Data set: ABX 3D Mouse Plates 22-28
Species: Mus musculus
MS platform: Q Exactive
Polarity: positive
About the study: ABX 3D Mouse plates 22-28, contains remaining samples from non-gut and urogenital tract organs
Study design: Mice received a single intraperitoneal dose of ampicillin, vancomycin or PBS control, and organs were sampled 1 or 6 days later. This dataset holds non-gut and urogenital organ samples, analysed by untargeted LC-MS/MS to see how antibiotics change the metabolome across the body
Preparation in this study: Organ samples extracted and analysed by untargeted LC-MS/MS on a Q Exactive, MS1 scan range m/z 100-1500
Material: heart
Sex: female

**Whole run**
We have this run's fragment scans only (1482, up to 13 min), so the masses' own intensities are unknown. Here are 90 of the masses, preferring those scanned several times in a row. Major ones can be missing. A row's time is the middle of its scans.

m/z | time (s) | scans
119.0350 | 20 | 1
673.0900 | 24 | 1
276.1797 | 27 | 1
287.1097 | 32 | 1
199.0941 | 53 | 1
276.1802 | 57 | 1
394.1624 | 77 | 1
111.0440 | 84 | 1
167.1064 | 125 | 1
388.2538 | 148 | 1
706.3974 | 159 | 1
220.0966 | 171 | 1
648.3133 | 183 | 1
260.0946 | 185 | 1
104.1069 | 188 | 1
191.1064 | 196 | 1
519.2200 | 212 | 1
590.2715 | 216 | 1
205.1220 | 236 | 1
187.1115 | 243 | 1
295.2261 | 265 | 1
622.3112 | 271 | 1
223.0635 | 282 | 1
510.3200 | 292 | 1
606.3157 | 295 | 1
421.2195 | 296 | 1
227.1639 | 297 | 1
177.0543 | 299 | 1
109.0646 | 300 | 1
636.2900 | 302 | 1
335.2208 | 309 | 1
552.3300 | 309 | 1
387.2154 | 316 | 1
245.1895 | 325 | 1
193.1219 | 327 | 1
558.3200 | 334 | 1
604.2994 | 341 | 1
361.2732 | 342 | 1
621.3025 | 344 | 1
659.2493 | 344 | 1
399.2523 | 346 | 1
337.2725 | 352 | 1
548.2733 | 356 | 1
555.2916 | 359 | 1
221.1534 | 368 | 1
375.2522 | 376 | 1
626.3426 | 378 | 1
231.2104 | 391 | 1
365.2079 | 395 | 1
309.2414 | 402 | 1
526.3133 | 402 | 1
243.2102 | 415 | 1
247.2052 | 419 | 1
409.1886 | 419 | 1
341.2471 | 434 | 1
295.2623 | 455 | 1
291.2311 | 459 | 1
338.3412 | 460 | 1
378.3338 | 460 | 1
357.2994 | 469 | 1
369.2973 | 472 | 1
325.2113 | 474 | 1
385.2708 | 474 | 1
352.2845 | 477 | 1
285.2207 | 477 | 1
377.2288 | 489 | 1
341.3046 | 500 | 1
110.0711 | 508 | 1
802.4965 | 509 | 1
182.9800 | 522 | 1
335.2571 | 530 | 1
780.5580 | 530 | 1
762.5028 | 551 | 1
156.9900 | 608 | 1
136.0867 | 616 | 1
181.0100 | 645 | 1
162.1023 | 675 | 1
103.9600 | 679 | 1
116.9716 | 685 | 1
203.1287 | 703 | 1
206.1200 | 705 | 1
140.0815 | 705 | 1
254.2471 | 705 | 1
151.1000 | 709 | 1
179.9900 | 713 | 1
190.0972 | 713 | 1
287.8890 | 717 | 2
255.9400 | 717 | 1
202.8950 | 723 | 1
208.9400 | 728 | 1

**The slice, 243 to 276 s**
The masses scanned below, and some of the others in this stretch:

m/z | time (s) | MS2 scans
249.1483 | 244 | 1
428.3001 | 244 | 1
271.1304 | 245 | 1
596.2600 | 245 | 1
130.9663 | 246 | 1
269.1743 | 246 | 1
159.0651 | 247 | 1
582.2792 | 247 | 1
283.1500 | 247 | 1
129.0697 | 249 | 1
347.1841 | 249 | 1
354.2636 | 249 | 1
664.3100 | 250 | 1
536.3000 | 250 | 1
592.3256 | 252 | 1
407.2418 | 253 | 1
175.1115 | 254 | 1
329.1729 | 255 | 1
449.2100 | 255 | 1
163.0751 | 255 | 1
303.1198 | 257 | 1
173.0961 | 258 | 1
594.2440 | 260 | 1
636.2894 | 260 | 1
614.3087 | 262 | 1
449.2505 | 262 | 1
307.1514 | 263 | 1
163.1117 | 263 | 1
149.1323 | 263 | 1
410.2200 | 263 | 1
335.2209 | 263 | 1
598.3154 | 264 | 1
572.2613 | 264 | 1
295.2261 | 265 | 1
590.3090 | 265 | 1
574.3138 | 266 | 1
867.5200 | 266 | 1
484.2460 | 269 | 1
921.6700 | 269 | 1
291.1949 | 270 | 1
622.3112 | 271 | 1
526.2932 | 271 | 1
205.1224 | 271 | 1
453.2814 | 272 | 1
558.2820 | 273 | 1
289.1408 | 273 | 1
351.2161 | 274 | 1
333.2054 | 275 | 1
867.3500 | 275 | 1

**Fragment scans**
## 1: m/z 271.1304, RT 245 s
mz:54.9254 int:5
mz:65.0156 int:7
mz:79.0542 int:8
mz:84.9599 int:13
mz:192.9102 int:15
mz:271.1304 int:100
Ion formula C15H20NaO3+; adduct and structure open. This ion alone may not settle the call.

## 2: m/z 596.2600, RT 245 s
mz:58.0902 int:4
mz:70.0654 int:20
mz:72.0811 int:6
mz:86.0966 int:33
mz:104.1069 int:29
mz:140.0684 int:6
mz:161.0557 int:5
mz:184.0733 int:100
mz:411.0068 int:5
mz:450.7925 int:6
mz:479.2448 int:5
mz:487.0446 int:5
By mass alone: 104.1069 C5H14NO+, 86.0966 C5H12N+, 72.0811 C4H10N+, 70.0654 C4H8N+. No confident formula. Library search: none.

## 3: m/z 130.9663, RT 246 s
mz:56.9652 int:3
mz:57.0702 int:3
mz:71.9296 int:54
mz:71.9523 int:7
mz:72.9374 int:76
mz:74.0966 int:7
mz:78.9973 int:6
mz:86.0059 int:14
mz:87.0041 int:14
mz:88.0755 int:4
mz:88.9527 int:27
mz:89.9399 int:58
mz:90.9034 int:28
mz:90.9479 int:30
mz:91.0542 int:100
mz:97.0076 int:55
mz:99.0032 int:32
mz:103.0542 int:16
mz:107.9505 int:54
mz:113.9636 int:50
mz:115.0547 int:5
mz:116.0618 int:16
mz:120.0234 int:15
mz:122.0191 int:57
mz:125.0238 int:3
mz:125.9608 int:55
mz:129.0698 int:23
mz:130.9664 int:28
Reads as inorganic or metal-containing ion.

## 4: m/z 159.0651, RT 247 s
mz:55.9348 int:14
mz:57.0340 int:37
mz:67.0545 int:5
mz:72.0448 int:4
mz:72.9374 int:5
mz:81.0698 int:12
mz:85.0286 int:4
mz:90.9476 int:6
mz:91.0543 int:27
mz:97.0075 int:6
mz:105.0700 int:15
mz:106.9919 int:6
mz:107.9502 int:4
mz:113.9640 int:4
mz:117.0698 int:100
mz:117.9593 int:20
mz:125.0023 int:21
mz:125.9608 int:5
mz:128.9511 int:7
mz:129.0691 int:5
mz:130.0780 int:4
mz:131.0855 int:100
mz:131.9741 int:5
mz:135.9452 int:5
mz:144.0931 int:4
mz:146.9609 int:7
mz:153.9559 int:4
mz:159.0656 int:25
Ion formula probably C7H11O4+. A better scan would help confirm this.

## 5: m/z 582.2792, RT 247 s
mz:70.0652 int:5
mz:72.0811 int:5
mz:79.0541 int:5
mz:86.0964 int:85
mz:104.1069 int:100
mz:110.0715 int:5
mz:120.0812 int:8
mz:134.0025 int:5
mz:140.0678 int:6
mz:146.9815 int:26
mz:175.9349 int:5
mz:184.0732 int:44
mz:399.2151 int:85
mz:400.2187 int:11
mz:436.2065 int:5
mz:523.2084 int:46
By mass alone: 120.0812 C8H10N+, 110.0715 C5H8N3+, 104.1069 C5H14NO+, 86.0964 C5H12N+, 72.0811 C4H10N+. No confident formula. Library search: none.

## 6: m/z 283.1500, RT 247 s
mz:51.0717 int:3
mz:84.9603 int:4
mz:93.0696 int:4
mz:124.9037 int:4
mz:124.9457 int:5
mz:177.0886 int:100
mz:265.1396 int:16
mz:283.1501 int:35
Precursor loses H2O to 265.1396. No confident formula. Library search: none.

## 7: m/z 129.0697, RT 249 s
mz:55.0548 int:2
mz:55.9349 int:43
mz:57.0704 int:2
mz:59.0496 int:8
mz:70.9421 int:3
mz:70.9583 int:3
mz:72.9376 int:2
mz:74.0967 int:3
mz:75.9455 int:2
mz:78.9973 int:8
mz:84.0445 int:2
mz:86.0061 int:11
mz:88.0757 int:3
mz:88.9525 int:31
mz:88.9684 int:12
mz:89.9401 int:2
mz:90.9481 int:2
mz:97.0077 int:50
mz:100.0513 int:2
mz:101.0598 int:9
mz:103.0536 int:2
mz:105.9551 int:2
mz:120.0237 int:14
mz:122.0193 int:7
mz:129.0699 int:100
Ion formula probably C10H9+. May be an in-source fragment.

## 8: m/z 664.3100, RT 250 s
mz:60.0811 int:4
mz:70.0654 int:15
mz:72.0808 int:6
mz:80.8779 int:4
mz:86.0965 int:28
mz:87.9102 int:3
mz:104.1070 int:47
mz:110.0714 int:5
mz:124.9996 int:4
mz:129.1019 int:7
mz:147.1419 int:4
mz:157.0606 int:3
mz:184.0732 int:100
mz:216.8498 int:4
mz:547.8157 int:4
By mass alone: 129.1019 C6H13N2O+, 104.1070 C5H14NO+, 86.0965 C5H12N+, 72.0808 C4H10N+, 70.0654 C4H8N+. No confident formula. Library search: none.

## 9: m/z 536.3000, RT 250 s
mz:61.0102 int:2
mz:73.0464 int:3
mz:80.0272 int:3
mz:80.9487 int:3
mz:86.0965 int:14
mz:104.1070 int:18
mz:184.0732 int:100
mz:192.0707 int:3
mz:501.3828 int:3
By mass alone: 104.1070 C5H14NO+, 86.0965 C5H12N+. No confident formula. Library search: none.

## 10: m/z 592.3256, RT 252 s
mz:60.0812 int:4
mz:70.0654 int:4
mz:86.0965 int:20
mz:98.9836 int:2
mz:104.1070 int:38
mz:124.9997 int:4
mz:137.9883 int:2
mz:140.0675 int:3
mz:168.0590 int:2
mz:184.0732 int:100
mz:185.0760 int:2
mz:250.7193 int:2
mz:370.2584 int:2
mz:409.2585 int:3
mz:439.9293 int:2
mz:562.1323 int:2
Ion formula probably C28H51NO10P+. A better scan would help confirm this.
Peak formulas, by exact mass:
- 184.0732: C5H15NO4P+
- 124.9997: C2H6O4P+
- 104.1070: C5H14NO+
- 86.0965: C5H12N+
Candidates for C28H50NO10P [M+H]+, with the chance of each:
- 2-(prostaglandin H2)-glycero-3-phosphocholine, CCCCCC(O)C=CC1C2CC(OO2)C1CC=CCCCC(=O)OC(CO)COP(=O)([O-])OCC[N+](C)(C)C: 0.10
- 2-(prostaglandin E2)-glycero-3-phosphocholine, CCCCCC(O)C=CC1C(O)CC(=O)C1CC=CCCCC(=O)OC(CO)COP(=O)([O-])OCC[N+](C)(C)C: 0.07
- something else: 0.83

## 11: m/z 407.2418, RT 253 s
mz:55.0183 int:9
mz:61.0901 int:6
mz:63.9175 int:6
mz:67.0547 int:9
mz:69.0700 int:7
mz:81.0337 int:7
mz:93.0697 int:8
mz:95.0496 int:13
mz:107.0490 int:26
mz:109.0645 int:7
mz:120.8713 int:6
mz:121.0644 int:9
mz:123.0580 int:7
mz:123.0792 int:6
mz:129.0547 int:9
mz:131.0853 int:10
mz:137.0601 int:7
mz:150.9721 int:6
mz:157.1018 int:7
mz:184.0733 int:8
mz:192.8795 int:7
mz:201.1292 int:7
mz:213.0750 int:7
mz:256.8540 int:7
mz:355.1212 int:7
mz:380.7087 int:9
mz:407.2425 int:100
Ranked ion formulas (unconfirmed): C23H35O6+ 0.59. Top candidate: [M+H]+ of C23H34O6. If C23H35O6+: assigned product ions: 213.0750 C10H13O5+, 157.1018 C12H13+, 137.0601 C8H9O2+, 131.0853 C10H11+, 129.0547 C6H9O3+, 121.0644 C8H9O+, 109.0645 C7H9O+, 107.0490 C7H7O+, 95.0496 C6H7O+, 93.0697 C7H9+, 81.0337 C5H5O+, 69.0700 C5H9+, 67.0547 C5H7+, 55.0183 C3H3O+. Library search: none.

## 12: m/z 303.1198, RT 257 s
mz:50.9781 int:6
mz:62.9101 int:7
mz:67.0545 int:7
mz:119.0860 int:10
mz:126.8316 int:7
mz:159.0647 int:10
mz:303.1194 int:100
Likely formula C15H20O5 ([M+Na]+, ion C15H20NaO5+).
Peak formulas, by exact mass:
- 303.1194: C15H20NaO5+ precursor
- 159.0647: C7H11O4+ loss of C8H9NaO
- 119.0860: C9H11+ loss of C6H9NaO5
- 67.0545: C5H7+
Candidates for C15H20O5 [M+Na]+, with the chance of each:
- Phaseic acid, CC(C=CC1(O)C2(C)COC1(C)CC(=O)C2)=CC(=O)O: 0.28
- something else: 0.72

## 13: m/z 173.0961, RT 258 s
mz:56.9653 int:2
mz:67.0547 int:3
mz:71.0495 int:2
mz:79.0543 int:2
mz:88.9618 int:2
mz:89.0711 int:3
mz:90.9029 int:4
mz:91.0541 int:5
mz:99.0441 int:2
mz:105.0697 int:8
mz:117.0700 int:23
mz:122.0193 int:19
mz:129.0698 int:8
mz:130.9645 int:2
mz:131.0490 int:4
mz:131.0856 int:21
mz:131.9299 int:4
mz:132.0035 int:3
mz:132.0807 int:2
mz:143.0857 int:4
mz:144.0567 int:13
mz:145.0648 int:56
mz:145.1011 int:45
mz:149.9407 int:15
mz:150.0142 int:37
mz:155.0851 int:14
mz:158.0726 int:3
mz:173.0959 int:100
Ion formula C12H13O+; adduct and structure open.
Peak formulas, by exact mass:
- 173.0959: C12H13O+ precursor
- 155.0851: C12H11+ loss of H2O
- 145.1011: C11H13+ loss of CO
- 145.0648: C10H9O+ loss of C2H4
- 144.0567: C10H8O+•
- 143.0857: C11H11+ loss of CH2O
- 131.0856: C10H11+ loss of C2H2O
- 131.0490: C9H7O+ loss of C3H6
- 129.0698: C10H9+ loss of C2H4O
- 117.0700: C9H9+ loss of C3H4O
- 105.0697: C8H9+ loss of C4H4O
- 91.0541: C7H7+ loss of C5H6O
- 79.0543: C6H7+ loss of C6H6O
- 67.0547: C5H7+ loss of C7H6O

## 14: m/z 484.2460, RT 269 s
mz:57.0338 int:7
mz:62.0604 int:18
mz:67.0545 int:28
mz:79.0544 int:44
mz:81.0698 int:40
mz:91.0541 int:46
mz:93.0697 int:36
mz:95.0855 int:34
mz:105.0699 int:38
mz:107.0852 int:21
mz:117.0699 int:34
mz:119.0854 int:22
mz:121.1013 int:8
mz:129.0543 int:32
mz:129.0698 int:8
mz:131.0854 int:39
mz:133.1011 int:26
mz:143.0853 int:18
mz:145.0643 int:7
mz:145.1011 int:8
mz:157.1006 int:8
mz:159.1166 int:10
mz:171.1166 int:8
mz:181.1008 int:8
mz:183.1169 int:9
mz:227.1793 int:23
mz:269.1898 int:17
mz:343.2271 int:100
Level 3: related to LPE 22:6, with -C3H6 (-42.0470 Da). Likely C24H38NO7P, observed as [M+H]+. The scaffold is a hypothesis.
Peak formulas, by exact mass:
- 343.2271: C22H31O3+ loss of C2H8NO4P
- 269.1898: C19H25O+
- 227.1793: C17H23+
- 183.1169: C14H15+
- 171.1166: C13H15+
- 159.1166: C12H15+
- 157.1006: C12H13+
- 145.1011: C11H13+
- 143.0853: C11H11+
- 133.1011: C10H13+
- 131.0854: C10H11+
- 129.0698: C10H9+
- 129.0543: C6H9O3+
- 121.1013: C9H13+
- 119.0854: C9H11+
- 117.0699: C9H9+
- 107.0852: C8H11+
- 105.0699: C8H9+
- 95.0855: C7H11+
- 93.0697: C7H9+
- 91.0541: C7H7+
- 81.0698: C6H9+
- 79.0544: C6H7+
- 67.0545: C5H7+

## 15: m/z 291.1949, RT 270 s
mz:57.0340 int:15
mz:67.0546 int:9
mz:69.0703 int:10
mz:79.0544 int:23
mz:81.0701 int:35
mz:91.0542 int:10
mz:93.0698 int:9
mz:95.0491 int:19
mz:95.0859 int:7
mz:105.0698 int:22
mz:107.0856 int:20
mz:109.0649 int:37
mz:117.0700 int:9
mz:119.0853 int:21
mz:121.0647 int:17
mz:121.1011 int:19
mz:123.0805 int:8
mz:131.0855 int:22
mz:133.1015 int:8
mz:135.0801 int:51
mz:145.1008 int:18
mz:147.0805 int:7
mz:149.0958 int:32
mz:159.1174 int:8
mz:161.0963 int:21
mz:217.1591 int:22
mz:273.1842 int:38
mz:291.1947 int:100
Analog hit: FA 18:3;O2 | [M+H-H2O]+ | delta -2.0157 | -H2. That gives C18H27O3+. The formula is firmer than the structure.
Peak formulas, by exact mass:
- 291.1947: C18H27O3+ precursor
- 273.1842: C18H25O2+ loss of H2O
- 161.0963: C11H13O+ loss of C7H14O2
- 159.1174: C12H15+ loss of C6H12O3
- 149.0958: C10H13O+ loss of C8H14O2
- 147.0805: C10H11O+ loss of C8H16O2
- 145.1008: C11H13+ loss of C7H14O3
- 135.0801: C9H11O+ loss of C9H16O2
- 133.1015: C10H13+ loss of C8H14O3
- 131.0855: C10H11+ loss of C8H16O3
- 123.0805: C8H11O+ loss of C10H16O2
- 121.1011: C9H13+ loss of C9H14O3
- 121.0647: C8H9O+ loss of C10H18O2
- 119.0853: C9H11+ loss of C9H16O3
- 117.0700: C9H9+ loss of C9H18O3
- 109.0649: C7H9O+ loss of C11H18O2
- 107.0856: C8H11+ loss of C10H16O3
- 105.0698: C8H9+ loss of C10H18O3
- 95.0859: C7H11+ loss of C11H16O3
- 95.0491: C6H7O+ loss of C12H20O2
- 93.0698: C7H9+ loss of C11H18O3
- 91.0542: C7H7+
- 81.0701: C6H9+
- 79.0544: C6H7+
- 69.0703: C5H9+
- 67.0546: C5H7+
- 57.0340: C3H5O+

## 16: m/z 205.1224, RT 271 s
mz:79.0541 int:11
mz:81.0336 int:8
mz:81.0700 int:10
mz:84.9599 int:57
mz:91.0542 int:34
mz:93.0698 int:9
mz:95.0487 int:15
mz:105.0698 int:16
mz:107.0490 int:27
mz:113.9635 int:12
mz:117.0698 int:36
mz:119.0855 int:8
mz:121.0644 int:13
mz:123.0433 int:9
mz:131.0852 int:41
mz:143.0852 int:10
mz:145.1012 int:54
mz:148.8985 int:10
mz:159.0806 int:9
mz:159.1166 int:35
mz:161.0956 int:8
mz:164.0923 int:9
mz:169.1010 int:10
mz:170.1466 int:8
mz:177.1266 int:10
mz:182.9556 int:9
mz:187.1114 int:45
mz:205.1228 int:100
Ion formula C13H17O2+; adduct and structure open.
Peak formulas, by exact mass:
- 205.1228: C13H17O2+ precursor
- 187.1114: C13H15O+ loss of H2O
- 177.1266: C12H17O+ loss of CO
- 169.1010: C13H13+ loss of 2 H2O
- 161.0956: C11H13O+ loss of C2H4O
- 159.1166: C12H15+ loss of CH2O2
- 159.0806: C11H11O+ loss of C2H6O
- 145.1012: C11H13+ loss of C2H4O2
- 143.0852: C11H11+ loss of C2H6O2
- 131.0852: C10H11+ loss of C3H6O2
- 123.0433: C7H7O2+ loss of C6H10
- 121.0644: C8H9O+ loss of C5H8O
- 119.0855: C9H11+ loss of C4H6O2
- 117.0698: C9H9+ loss of C4H8O2
- 107.0490: C7H7O+ loss of C6H10O
- 105.0698: C8H9+ loss of C5H8O2
- 95.0487: C6H7O+ loss of C7H10O
- 93.0698: C7H9+ loss of C6H8O2
- 91.0542: C7H7+ loss of C6H10O2
- 81.0700: C6H9+ loss of C7H8O2
- 81.0336: C5H5O+ loss of C8H12O
- 79.0541: C6H7+ loss of C7H10O2

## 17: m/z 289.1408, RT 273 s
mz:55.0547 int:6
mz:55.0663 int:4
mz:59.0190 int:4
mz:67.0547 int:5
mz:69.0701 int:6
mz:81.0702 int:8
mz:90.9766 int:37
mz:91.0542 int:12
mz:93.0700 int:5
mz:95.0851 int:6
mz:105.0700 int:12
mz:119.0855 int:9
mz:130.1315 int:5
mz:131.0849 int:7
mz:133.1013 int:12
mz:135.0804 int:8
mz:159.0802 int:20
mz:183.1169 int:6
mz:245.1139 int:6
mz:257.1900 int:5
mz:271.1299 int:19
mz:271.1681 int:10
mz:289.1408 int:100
Ion formula probably C15H22NaO4+.
Peak formulas, by exact mass:
- 289.1408: C15H22NaO4+ precursor
- 271.1299: C15H20NaO3+ loss of H2O
- 245.1139: C13H18NaO3+ loss of C2H4O
- 183.1169: C14H15+
- 159.0802: C11H11O+
- 135.0804: C9H11O+ loss of C6H11NaO3
- 133.1013: C10H13+ loss of C5H9NaO4
- 131.0849: C10H11+ loss of C5H11NaO4
- 119.0855: C9H11+ loss of C6H11NaO4
- 105.0700: C8H9+ loss of C7H13NaO4
- 95.0851: C7H11+ loss of C8H11NaO4
- 93.0700: C7H9+ loss of C8H13NaO4
- 91.0542: C7H7+ loss of C8H15NaO4
- 81.0702: C6H9+
- 69.0701: C5H9+
- 67.0547: C5H7+
- 55.0547: C4H7+

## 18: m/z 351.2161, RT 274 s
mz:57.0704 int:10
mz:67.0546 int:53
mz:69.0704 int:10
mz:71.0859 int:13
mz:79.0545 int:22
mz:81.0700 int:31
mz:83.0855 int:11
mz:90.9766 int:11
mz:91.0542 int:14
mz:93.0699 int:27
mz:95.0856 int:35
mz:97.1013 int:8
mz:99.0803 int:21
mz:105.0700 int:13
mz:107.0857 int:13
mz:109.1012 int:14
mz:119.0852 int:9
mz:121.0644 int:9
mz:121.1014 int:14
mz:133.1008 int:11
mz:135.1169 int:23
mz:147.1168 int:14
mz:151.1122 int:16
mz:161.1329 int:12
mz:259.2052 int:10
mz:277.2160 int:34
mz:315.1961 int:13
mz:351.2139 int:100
Precursor loses 2 H2O to 315.1961, C2H2O3 to 277.2160. Ranked ion formulas (unconfirmed): C20H31O5+ 0.85. If C20H31O5+: fragment formulas: 315.1961 C20H27O3+, 277.2160 C18H29O2+, 259.2052 C18H27O+, 161.1329 C12H17+, 151.1122 C10H15O+, 147.1168 C11H15+, 135.1169 C10H15+, 133.1008 C10H13+, 121.1014 C9H13+, 121.0644 C8H9O+, 119.0852 C9H11+, 109.1012 C8H13+, 107.0857 C8H11+, 105.0700 C8H9+, 99.0803 C6H11O+, 97.1013 C7H13+, 95.0856 C7H11+, 93.0699 C7H9+, 91.0542 C7H7+, 83.0855 C6H11+, 81.0700 C6H9+, 79.0545 C6H7+, 71.0859 C5H11+, 69.0704 C5H9+, 67.0546 C5H7+, 57.0704 C4H9+. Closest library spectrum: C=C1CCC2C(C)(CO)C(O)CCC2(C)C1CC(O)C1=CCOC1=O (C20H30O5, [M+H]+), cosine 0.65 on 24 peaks; too weak to name it.

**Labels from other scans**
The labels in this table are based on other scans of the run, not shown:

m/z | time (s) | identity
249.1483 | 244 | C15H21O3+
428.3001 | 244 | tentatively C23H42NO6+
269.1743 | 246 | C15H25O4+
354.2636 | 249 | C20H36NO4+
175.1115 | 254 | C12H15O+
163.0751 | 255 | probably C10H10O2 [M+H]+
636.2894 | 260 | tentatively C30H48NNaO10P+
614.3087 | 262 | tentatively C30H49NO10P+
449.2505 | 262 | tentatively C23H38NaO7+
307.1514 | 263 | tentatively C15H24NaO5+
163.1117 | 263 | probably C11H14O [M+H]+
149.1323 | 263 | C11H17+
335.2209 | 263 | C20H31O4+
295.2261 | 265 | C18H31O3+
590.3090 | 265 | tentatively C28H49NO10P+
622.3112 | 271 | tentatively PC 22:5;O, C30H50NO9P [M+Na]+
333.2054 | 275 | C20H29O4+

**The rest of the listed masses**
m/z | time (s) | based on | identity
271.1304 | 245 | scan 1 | probably C15H20NaO3+
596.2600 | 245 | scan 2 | unlabelled
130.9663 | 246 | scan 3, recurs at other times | probably an inorganic or metal-containing ion (perhaps background, or a peak's tail)
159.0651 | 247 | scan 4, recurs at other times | tentatively C7H11O4+ (perhaps background, or a peak's tail)
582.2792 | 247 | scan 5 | unlabelled
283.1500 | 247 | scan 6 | unlabelled
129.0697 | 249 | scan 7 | tentatively C10H9+
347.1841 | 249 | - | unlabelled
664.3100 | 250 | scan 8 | unlabelled
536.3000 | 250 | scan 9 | unlabelled
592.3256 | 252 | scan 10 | tentatively C28H51NO10P+
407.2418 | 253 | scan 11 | unlabelled
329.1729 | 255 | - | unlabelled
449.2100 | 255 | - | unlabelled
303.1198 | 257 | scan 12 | probably C15H20O5 [M+Na]+
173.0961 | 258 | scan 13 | C12H13O+
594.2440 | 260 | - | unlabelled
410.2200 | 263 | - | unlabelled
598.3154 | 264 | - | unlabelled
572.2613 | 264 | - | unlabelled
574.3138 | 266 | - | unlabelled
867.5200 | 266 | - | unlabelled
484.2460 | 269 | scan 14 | probably C24H38NO7P [M+H]+
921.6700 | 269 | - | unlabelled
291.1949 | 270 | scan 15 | C18H27O3+
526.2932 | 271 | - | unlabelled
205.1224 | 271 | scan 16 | C13H17O2+
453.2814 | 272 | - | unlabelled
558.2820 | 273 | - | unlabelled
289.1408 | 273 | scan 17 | tentatively C15H22NaO4+
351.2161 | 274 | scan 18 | unlabelled
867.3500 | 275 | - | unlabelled